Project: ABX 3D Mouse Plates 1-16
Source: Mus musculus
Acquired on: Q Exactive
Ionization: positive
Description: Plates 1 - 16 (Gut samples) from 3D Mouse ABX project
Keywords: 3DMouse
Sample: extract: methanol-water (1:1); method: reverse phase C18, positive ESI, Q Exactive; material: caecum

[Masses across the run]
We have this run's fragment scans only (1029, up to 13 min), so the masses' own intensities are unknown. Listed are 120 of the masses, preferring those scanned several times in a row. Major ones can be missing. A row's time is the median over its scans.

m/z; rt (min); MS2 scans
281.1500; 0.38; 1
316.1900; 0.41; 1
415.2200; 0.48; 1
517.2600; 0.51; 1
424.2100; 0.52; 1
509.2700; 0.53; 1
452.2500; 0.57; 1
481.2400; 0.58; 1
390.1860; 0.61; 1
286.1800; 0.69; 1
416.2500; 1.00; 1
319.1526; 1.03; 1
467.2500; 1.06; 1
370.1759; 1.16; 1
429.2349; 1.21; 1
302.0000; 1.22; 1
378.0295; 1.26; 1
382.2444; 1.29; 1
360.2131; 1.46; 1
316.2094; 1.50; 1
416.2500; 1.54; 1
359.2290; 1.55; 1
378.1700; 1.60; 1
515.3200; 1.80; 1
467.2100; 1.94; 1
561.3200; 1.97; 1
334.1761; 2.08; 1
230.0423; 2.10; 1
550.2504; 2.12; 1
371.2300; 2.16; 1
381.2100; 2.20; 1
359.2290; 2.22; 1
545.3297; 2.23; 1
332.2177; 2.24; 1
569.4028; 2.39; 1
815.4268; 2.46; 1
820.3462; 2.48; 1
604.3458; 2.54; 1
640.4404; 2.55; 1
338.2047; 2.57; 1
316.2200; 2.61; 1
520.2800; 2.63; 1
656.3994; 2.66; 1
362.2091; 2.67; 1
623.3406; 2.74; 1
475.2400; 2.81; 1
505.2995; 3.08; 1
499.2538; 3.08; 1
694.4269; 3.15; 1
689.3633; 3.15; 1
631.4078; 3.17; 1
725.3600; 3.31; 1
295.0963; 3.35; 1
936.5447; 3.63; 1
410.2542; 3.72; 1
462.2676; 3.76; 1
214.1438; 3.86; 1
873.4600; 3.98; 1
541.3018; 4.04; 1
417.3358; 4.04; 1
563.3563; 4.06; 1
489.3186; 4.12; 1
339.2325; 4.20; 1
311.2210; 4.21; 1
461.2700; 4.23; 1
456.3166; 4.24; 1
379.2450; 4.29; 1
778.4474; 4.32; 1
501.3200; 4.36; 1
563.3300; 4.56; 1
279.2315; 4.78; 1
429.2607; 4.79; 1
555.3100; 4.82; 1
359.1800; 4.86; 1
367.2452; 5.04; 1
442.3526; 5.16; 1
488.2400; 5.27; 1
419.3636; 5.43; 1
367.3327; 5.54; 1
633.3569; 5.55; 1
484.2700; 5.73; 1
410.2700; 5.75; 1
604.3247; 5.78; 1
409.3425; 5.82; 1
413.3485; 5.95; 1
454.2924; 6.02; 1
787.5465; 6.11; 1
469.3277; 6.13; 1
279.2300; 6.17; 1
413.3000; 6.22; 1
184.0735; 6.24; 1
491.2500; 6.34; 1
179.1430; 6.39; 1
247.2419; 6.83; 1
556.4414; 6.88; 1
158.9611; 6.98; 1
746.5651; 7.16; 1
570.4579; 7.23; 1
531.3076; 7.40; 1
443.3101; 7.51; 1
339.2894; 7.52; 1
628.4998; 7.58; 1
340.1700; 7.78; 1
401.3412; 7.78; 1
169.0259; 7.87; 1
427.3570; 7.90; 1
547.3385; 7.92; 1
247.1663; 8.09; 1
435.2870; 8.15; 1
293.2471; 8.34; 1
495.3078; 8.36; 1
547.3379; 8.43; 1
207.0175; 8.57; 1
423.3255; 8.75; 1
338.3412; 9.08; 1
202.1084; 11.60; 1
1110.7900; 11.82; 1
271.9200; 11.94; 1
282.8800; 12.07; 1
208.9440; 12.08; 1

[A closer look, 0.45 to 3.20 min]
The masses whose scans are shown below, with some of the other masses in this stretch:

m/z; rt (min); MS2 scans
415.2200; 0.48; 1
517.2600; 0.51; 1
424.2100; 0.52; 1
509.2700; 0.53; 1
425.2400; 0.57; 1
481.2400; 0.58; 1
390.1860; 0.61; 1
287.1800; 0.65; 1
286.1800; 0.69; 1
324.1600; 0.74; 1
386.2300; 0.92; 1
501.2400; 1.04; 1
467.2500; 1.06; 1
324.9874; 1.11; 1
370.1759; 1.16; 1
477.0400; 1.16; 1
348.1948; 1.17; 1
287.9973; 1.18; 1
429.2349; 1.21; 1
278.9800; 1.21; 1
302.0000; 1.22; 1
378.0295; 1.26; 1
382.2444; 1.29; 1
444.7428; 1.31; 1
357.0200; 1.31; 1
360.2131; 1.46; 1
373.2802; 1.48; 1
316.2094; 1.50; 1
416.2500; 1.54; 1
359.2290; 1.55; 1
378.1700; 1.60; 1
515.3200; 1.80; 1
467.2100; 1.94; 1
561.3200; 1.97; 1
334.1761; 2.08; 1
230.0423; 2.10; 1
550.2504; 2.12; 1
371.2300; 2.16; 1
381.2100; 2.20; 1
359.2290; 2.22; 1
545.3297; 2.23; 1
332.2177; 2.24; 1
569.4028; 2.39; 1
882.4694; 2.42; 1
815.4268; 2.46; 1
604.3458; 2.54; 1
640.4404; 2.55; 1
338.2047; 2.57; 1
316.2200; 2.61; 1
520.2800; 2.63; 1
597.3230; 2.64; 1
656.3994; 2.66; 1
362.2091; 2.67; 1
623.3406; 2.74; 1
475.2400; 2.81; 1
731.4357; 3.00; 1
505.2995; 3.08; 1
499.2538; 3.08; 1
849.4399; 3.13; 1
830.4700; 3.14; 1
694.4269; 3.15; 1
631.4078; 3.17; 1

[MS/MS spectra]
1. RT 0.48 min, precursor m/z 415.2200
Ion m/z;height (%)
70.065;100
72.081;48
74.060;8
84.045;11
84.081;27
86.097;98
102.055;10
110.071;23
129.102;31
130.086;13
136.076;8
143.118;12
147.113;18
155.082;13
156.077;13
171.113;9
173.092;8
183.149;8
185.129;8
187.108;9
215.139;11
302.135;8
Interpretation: Tentative composition C18H31N4O7+.
Fragment ions:
  70.065 C4H8N+
  72.081 C4H10N+
  74.060 C3H8NO+
  84.045 C4H6NO+
  84.081 C5H10N+
  86.097 C5H12N+
  102.055 C4H8NO2+
  110.071 C5H8N3+
  130.086 C6H12NO2+
  136.076 C8H10NO+
  143.118 C7H15N2O+
  147.113 C6H15N2O2+
  155.082 C7H11N2O2+
  156.077 C6H10N3O2+
  171.113 C8H15N2O2+
  173.092 C7H13N2O3+
  183.149 C10H19N2O+
  185.129 C9H17N2O2+
  187.108 C8H15N2O3+
  215.139 C10H19N2O3+
  302.135 C12H20N3O6+ (C6H11NO lost)

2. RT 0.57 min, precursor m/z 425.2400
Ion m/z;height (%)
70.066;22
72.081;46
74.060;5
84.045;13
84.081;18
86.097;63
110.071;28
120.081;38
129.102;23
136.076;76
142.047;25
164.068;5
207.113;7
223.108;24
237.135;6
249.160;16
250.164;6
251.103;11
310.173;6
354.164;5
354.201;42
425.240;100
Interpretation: By mass alone: 136.076 C8H10NO+, 120.081 C8H10N+, 110.071 C5H8N3+, 86.097 C5H12N+, 84.081 C5H10N+, 84.045 C4H6NO+, 74.060 C3H8NO+, 72.081 C4H10N+, 70.066 C4H8N+. Possible markers: 136.076 (tyrosine immonium), 120.081 (phenylalanine immonium), 110.071 (histidine immonium).

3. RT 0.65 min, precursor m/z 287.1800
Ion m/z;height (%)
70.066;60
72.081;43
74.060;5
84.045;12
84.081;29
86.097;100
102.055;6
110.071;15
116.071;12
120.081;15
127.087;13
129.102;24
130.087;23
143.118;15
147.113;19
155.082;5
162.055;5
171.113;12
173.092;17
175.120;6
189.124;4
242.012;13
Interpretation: Tentative composition C13H24N3O4+. What was isolated is the M+1 isotope of that ion.

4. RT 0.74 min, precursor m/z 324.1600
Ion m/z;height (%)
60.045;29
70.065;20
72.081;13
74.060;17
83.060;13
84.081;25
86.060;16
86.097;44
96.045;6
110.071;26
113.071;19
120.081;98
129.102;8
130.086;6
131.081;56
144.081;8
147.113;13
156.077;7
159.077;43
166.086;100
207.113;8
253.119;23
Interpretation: By mass alone: 159.077 C6H11N2O3+, 147.113 C6H15N2O2+, 144.081 C10H10N+, 131.081 C5H11N2O2+, 120.081 C8H10N+, 113.071 C5H9N2O+, 110.071 C5H8N3+, 96.045 C5H6NO+, 86.097 C5H12N+, 86.060 C4H8NO+, 84.081 C5H10N+, 83.060 C4H7N2+, 74.060 C3H8NO+, 72.081 C4H10N+, 70.065 C4H8N+, 60.045 C2H6NO+. Possible markers: 120.081 (phenylalanine immonium), 110.071 (histidine immonium), 86.097 (leucine or isoleucine immonium).

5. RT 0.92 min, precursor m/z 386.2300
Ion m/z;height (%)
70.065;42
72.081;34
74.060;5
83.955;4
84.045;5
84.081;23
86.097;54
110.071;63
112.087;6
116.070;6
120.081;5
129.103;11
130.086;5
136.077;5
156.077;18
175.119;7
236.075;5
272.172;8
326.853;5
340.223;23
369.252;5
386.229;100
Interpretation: Tentative composition C18H32N3O6+.
Fragment ions:
  70.065 C4H8N+
  72.081 C4H10N+
  74.060 C3H8NO+
  84.045 C4H6NO+
  84.081 C5H10N+
  86.097 C5H12N+
  110.071 C5H8N3+
  112.087 C5H10N3+
  116.070 C5H10NO2+
  120.081 C8H10N+
  130.086 C6H12NO2+
  136.077 C8H10NO+
  156.077 C6H10N3O2+
  340.223 C17H30N3O4+ (CH2O2 lost)
  386.229 C18H32N3O6+ precursor

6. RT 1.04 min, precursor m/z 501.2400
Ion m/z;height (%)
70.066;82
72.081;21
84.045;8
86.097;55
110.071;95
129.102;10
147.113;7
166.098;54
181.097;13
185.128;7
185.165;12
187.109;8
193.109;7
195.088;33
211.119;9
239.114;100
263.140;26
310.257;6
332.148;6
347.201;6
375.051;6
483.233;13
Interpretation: By mass alone: 147.113 C6H15N2O2+, 110.071 C5H8N3+, 86.097 C5H12N+, 84.045 C4H6NO+, 72.081 C4H10N+, 70.066 C4H8N+. Possible markers: 110.071 (histidine immonium), 86.097 (leucine or isoleucine immonium), 70.066 (proline immonium). Ranked ion formulas (unconfirmed): C18H37N4O12+, score 0.45.

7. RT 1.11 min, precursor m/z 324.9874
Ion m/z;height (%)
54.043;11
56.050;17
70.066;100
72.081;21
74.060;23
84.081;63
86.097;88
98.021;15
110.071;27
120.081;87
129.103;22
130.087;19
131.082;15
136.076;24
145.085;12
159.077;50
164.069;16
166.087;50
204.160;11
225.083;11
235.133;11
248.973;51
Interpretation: By mass alone: 120.081 C8H10N+, 110.071 C5H8N3+, 86.097 C5H12N+, 84.081 C5H10N+, 74.060 C3H8NO+, 72.081 C4H10N+, 70.066 C4H8N+, 56.050 C3H6N+. Possible markers: 120.081 (phenylalanine immonium), 110.071 (histidine immonium), 86.097 (leucine or isoleucine immonium).

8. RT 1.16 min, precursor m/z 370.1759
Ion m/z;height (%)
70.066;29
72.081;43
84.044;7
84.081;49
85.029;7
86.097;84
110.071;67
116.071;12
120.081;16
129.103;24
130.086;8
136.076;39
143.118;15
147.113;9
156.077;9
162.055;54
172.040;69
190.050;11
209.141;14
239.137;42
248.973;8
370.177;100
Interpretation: C15H29N3NaO4S+; most likely C15H29N3O4S as [M+Na]+. No structure assigned. Another ion of the same compound would help confirm this.
Fragment ions:
  70.066 C4H8N+
  72.081 C4H10N+
  84.044 C4H6NO+
  84.081 C5H10N+
  85.029 C4H5O2+
  86.097 C5H12N+
  110.071 C5H8N3+
  116.071 C5H10NO2+
  120.081 C8H10N+
  130.086 C6H12NO2+
  136.076 C8H10NO+
  143.118 C7H15N2O+
  147.113 C6H15N2O2+
  156.077 C6H10N3O2+
  162.055 C9H8NO2+
  190.050 C10H8NO3+
  209.141 C12H19NO2+•
  239.137 C10H20N2NaO3+ (C5H9NOS lost)
  370.177 C15H29N3NaO4S+ precursor

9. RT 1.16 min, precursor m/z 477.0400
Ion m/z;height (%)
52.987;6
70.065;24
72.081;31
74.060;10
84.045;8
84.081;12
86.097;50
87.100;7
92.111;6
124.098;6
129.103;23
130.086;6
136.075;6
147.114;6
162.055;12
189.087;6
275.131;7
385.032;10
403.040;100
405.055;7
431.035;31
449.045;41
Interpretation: Mass differences fit CO to 449.045, CH2O2 to 431.035, C2H2O3 to 403.040. By mass alone: 130.086 C6H12NO2+, 86.097 C5H12N+, 84.081 C5H10N+, 84.045 C4H6NO+, 74.060 C3H8NO+, 72.081 C4H10N+, 70.065 C4H8N+. Possible markers: 86.097 (leucine or isoleucine immonium), 70.065 (proline immonium). Ranked ion formulas (unconfirmed): C18H18N2NaO8S2+, score 0.24.

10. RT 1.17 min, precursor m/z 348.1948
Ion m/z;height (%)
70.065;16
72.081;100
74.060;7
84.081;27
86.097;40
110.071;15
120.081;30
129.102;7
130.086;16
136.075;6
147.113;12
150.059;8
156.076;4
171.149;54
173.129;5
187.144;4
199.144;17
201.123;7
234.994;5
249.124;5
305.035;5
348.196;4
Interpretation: Elutes with scan 8, and together they fit one molecule, C15H29N3O4S, as [M+Na]+ there and [M+H]+ here. Tentatively Val-Val-Met, CSCCC(NC(=O)C(NC(=O)C(N)C(C)C)C(C)C)C(=O)O or a related isomer (C15H29N3O4S, [M+H]+).
Fragment ions:
  70.065 C4H8N+
  72.081 C4H10N+
  74.060 C3H8NO+
  84.081 C5H10N+
  86.097 C5H12N+
  110.071 C5H8N3+
  120.081 C8H10N+
  130.086 C6H12NO2+
  136.075 C8H10NO+
  147.113 C6H15N2O2+
  150.059 C5H12NO2S+ (C10H18N2O2 lost)
  171.149 C9H19N2O+ (C6H11NO3S lost)
  173.129 C8H17N2O2+ (C7H13NO2S lost)
  199.144 C10H19N2O2+ (C5H11NO2S lost)
  201.123 C9H17N2O3+ (C6H13NOS lost)
  348.196 C15H30N3O4S+ precursor

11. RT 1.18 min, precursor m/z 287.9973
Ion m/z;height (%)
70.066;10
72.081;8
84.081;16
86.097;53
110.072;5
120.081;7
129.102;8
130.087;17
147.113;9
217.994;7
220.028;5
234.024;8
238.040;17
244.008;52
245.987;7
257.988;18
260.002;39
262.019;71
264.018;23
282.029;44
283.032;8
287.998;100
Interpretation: Mass differences fit CO to 260.002, CH2O to 257.988, C2H2O to 245.987, CO2 to 244.008. By mass alone: 86.097 C5H12N+, 84.081 C5H10N+, 72.081 C4H10N+, 70.066 C4H8N+. Possible markers: 86.097 (leucine or isoleucine immonium), 84.081 (lysine or pipecolate immonium).

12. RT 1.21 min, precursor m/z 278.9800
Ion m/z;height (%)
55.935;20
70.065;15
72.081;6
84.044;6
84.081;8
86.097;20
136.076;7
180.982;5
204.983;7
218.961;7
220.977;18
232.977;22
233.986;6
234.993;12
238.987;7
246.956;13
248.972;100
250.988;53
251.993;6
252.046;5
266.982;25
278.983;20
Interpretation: Likely inorganic or metal-containing ion.

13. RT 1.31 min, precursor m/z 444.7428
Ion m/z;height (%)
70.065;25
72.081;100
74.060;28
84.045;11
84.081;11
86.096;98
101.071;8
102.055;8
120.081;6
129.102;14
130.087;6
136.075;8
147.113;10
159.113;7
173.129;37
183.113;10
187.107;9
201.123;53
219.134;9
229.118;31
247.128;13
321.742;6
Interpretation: By mass alone: 159.113 C7H15N2O2+, 147.113 C6H15N2O2+, 130.087 C6H12NO2+, 120.081 C8H10N+, 102.055 C4H8NO2+, 101.071 C4H9N2O+, 86.096 C5H12N+, 84.081 C5H10N+, 84.045 C4H6NO+, 74.060 C3H8NO+, 72.081 C4H10N+, 70.065 C4H8N+. Possible markers: 86.096 (leucine or isoleucine immonium), 70.065 (proline immonium).

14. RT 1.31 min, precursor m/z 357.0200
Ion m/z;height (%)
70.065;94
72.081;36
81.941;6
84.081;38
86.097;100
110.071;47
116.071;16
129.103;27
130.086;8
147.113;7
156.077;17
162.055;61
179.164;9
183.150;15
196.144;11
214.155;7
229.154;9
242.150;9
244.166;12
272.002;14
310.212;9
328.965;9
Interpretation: By mass alone: 156.077 C6H10N3O2+, 147.113 C6H15N2O2+, 130.086 C6H12NO2+, 116.071 C5H10NO2+, 110.071 C5H8N3+, 86.097 C5H12N+, 84.081 C5H10N+, 72.081 C4H10N+, 70.065 C4H8N+. Possible markers: 110.071 (histidine immonium), 86.097 (leucine or isoleucine immonium), 84.081 (lysine or pipecolate immonium).

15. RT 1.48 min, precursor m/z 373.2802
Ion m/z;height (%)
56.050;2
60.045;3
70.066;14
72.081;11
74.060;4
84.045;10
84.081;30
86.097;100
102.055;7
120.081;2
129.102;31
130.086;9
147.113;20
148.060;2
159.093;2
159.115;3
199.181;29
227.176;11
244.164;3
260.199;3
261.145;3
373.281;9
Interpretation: Tentatively Lys-Ile-Leu, CCC(C)C(NC(=O)C(N)CCCCN)C(=O)NC(CC(C)C)C(=O)O or a related isomer (C18H36N4O4, [M+H]+). Likely class: Polypeptides.
Fragment ions:
  70.066 C4H8N+
  72.081 C4H10N+
  84.045 C4H6NO+
  84.081 C5H10N+
  86.097 C5H12N+
  102.055 C4H8NO2+
  130.086 C6H12NO2+
  147.113 C6H15N2O2+
  199.181 C11H23N2O+ (C7H14N2O3 lost)
  227.176 C12H23N2O2+ (C6H14N2O2 lost)
  373.281 C18H37N4O4+ precursor

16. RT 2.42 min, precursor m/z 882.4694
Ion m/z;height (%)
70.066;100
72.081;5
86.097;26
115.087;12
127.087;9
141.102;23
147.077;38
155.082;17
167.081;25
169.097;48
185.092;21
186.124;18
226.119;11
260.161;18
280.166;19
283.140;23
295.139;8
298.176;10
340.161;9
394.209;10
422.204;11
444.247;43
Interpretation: Tentative composition C38H64N11O13+.
Fragment ions:
  70.066 C4H8N+
  72.081 C4H10N+
  86.097 C5H12N+
  115.087 C5H11N2O+
  127.087 C6H11N2O+
  141.102 C7H13N2O+
  147.077 C5H11N2O3+
  155.082 C7H11N2O2+
  167.081 C8H11N2O2+
  169.097 C8H13N2O2+
  185.092 C8H13N2O3+
  186.124 C8H16N3O2+
  226.119 C10H16N3O3+
  280.166 C14H22N3O3+
  298.176 C14H24N3O4+

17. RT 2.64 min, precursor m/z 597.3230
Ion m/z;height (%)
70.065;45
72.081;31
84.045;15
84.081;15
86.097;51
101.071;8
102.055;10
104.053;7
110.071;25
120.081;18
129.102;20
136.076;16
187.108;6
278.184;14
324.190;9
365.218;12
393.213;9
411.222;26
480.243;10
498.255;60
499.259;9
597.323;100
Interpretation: By mass alone: 136.076 C8H10NO+, 120.081 C8H10N+, 110.071 C5H8N3+, 102.055 C4H8NO2+, 101.071 C4H9N2O+, 86.097 C5H12N+, 84.081 C5H10N+, 84.045 C4H6NO+, 72.081 C4H10N+, 70.065 C4H8N+. Possible markers: 136.076 (tyrosine immonium), 120.081 (phenylalanine immonium), 110.071 (histidine immonium).

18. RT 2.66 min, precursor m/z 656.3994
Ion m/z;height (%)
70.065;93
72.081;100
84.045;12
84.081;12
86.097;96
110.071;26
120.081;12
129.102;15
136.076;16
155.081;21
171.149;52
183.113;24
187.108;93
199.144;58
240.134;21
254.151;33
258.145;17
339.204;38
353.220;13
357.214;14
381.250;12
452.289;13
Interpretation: Tentative composition C30H54N7O9+. Another ion of the same compound would help confirm this.
Fragment ions:
  70.065 C4H8N+
  72.081 C4H10N+
  84.045 C4H6NO+
  84.081 C5H10N+
  86.097 C5H12N+
  110.071 C5H8N3+
  120.081 C8H10N+
  136.076 C8H10NO+
  155.081 C7H11N2O2+
  171.149 C9H19N2O+
  183.113 C9H15N2O2+
  187.108 C8H15N2O3+
  199.144 C10H19N2O2+
  240.134 C11H18N3O3+
  254.151 C12H20N3O3+
  258.145 C11H20N3O4+
  339.204 C16H27N4O4+

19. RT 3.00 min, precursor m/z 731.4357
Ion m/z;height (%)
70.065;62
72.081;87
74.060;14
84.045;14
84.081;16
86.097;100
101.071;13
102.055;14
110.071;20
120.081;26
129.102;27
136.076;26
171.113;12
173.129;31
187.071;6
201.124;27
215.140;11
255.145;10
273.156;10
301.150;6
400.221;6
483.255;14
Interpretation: By mass alone: 173.129 C8H17N2O2+, 171.113 C8H15N2O2+, 136.076 C8H10NO+, 120.081 C8H10N+, 110.071 C5H8N3+, 102.055 C4H8NO2+, 101.071 C4H9N2O+, 86.097 C5H12N+, 84.081 C5H10N+, 84.045 C4H6NO+, 74.060 C3H8NO+, 72.081 C4H10N+, 70.065 C4H8N+. Possible markers: 136.076 (tyrosine immonium), 120.081 (phenylalanine immonium), 110.071 (histidine immonium).

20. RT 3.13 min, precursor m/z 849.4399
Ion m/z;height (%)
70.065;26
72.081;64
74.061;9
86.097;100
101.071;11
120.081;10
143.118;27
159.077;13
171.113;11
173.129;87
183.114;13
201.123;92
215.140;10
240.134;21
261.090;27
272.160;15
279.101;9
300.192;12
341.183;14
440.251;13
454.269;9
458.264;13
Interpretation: By mass alone: 173.129 C8H17N2O2+, 171.113 C8H15N2O2+, 143.118 C7H15N2O+, 120.081 C8H10N+, 101.071 C4H9N2O+, 86.097 C5H12N+, 74.061 C3H8NO+, 72.081 C4H10N+, 70.065 C4H8N+. Possible markers: 86.097 (leucine or isoleucine immonium), 70.065 (proline immonium).

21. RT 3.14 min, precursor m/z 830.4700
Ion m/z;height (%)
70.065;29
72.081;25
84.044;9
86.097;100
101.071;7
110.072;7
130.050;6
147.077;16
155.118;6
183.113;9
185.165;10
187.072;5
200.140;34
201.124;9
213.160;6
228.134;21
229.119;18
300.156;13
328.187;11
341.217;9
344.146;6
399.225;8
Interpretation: Tentative composition C37H65N8O13+. What was isolated is the M+1 isotope of that ion.

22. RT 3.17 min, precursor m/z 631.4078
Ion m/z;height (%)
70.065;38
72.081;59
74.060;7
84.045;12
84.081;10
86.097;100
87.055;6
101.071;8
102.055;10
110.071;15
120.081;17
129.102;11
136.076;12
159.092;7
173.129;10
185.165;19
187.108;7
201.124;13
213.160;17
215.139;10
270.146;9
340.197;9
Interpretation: By mass alone: 173.129 C8H17N2O2+, 159.092 C10H11N2+, 136.076 C8H10NO+, 120.081 C8H10N+, 110.071 C5H8N3+, 102.055 C4H8NO2+, 101.071 C4H9N2O+, 87.055 C3H7N2O+, 86.097 C5H12N+, 84.081 C5H10N+, 84.045 C4H6NO+, 74.060 C3H8NO+, 72.081 C4H10N+, 70.065 C4H8N+. Possible markers: 120.081 (phenylalanine immonium), 86.097 (leucine or isoleucine immonium), 70.065 (proline immonium).

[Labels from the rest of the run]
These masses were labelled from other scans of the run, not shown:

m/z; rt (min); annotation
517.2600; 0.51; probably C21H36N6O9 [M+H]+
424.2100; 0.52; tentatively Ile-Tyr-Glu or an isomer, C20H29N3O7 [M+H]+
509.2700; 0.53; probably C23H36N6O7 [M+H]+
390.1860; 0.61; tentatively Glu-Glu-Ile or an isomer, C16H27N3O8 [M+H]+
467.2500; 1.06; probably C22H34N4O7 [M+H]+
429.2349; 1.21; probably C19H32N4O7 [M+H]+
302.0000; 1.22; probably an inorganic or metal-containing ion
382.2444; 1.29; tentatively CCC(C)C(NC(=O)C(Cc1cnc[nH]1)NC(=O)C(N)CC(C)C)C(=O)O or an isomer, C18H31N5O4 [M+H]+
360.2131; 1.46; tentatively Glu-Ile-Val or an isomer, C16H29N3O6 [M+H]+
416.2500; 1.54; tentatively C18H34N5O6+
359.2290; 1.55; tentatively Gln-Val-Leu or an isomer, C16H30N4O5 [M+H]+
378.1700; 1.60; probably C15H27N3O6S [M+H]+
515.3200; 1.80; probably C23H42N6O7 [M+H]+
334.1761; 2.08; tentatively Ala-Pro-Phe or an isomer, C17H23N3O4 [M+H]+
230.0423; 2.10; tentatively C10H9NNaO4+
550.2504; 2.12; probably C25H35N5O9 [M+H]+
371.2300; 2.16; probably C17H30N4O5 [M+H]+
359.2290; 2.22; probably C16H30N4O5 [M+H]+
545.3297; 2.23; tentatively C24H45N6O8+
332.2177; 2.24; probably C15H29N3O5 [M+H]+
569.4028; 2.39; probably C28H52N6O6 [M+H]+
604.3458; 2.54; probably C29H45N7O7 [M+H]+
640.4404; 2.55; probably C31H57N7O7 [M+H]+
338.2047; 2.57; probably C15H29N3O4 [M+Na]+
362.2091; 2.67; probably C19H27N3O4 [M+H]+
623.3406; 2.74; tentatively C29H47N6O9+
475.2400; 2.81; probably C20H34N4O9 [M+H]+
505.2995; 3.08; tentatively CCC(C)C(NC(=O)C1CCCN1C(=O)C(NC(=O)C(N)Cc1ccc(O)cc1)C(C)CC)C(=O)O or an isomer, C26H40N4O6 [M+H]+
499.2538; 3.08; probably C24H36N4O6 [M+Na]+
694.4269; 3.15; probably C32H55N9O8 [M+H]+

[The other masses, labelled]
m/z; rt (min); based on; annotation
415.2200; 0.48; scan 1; tentatively C18H31N4O7+
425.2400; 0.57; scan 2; no label
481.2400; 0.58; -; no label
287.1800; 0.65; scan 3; perhaps an isotope peak of C13H24N3O4+
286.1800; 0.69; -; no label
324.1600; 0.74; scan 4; no label
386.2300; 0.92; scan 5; tentatively C18H32N3O6+
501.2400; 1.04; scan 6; no label
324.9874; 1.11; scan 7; no label
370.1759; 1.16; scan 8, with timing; probably [M+Na]+ of the molecule that gives 348.1948 (tentatively Val-Val-Met or an isomer)
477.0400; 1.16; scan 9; no label
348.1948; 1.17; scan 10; tentatively Val-Val-Met or an isomer, C15H29N3O4S [M+H]+
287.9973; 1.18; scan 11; no label
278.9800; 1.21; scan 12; probably an inorganic or metal-containing ion
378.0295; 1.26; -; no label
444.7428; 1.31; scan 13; no label
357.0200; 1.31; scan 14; no label
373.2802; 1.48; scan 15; tentatively Lys-Ile-Leu or an isomer, C18H36N4O4 [M+H]+
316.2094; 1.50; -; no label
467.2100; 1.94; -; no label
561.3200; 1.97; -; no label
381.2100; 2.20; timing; probably [M+Na]+ of the molecule that gives 359.2290 (C16H30N4O5)
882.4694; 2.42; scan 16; tentatively C38H64N11O13+
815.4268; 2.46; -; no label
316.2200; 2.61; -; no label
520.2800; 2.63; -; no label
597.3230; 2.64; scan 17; no label
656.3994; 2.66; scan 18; tentatively C30H54N7O9+
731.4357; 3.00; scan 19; no label
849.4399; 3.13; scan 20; no label
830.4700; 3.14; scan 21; perhaps an isotope peak of C37H65N8O13+
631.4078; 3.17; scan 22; no label

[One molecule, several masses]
- At 1.17 min, 2 masses probably come from one molecule, tentatively Val-Val-Met or an isomer (C15H29N3O4S): 348.1948 [M+H]+ and 370.1759 [M+Na]+.
- At 2.22 min, 2 masses probably come from one molecule, C16H30N4O5: 359.2290 [M+H]+ and 381.2100 [M+Na]+.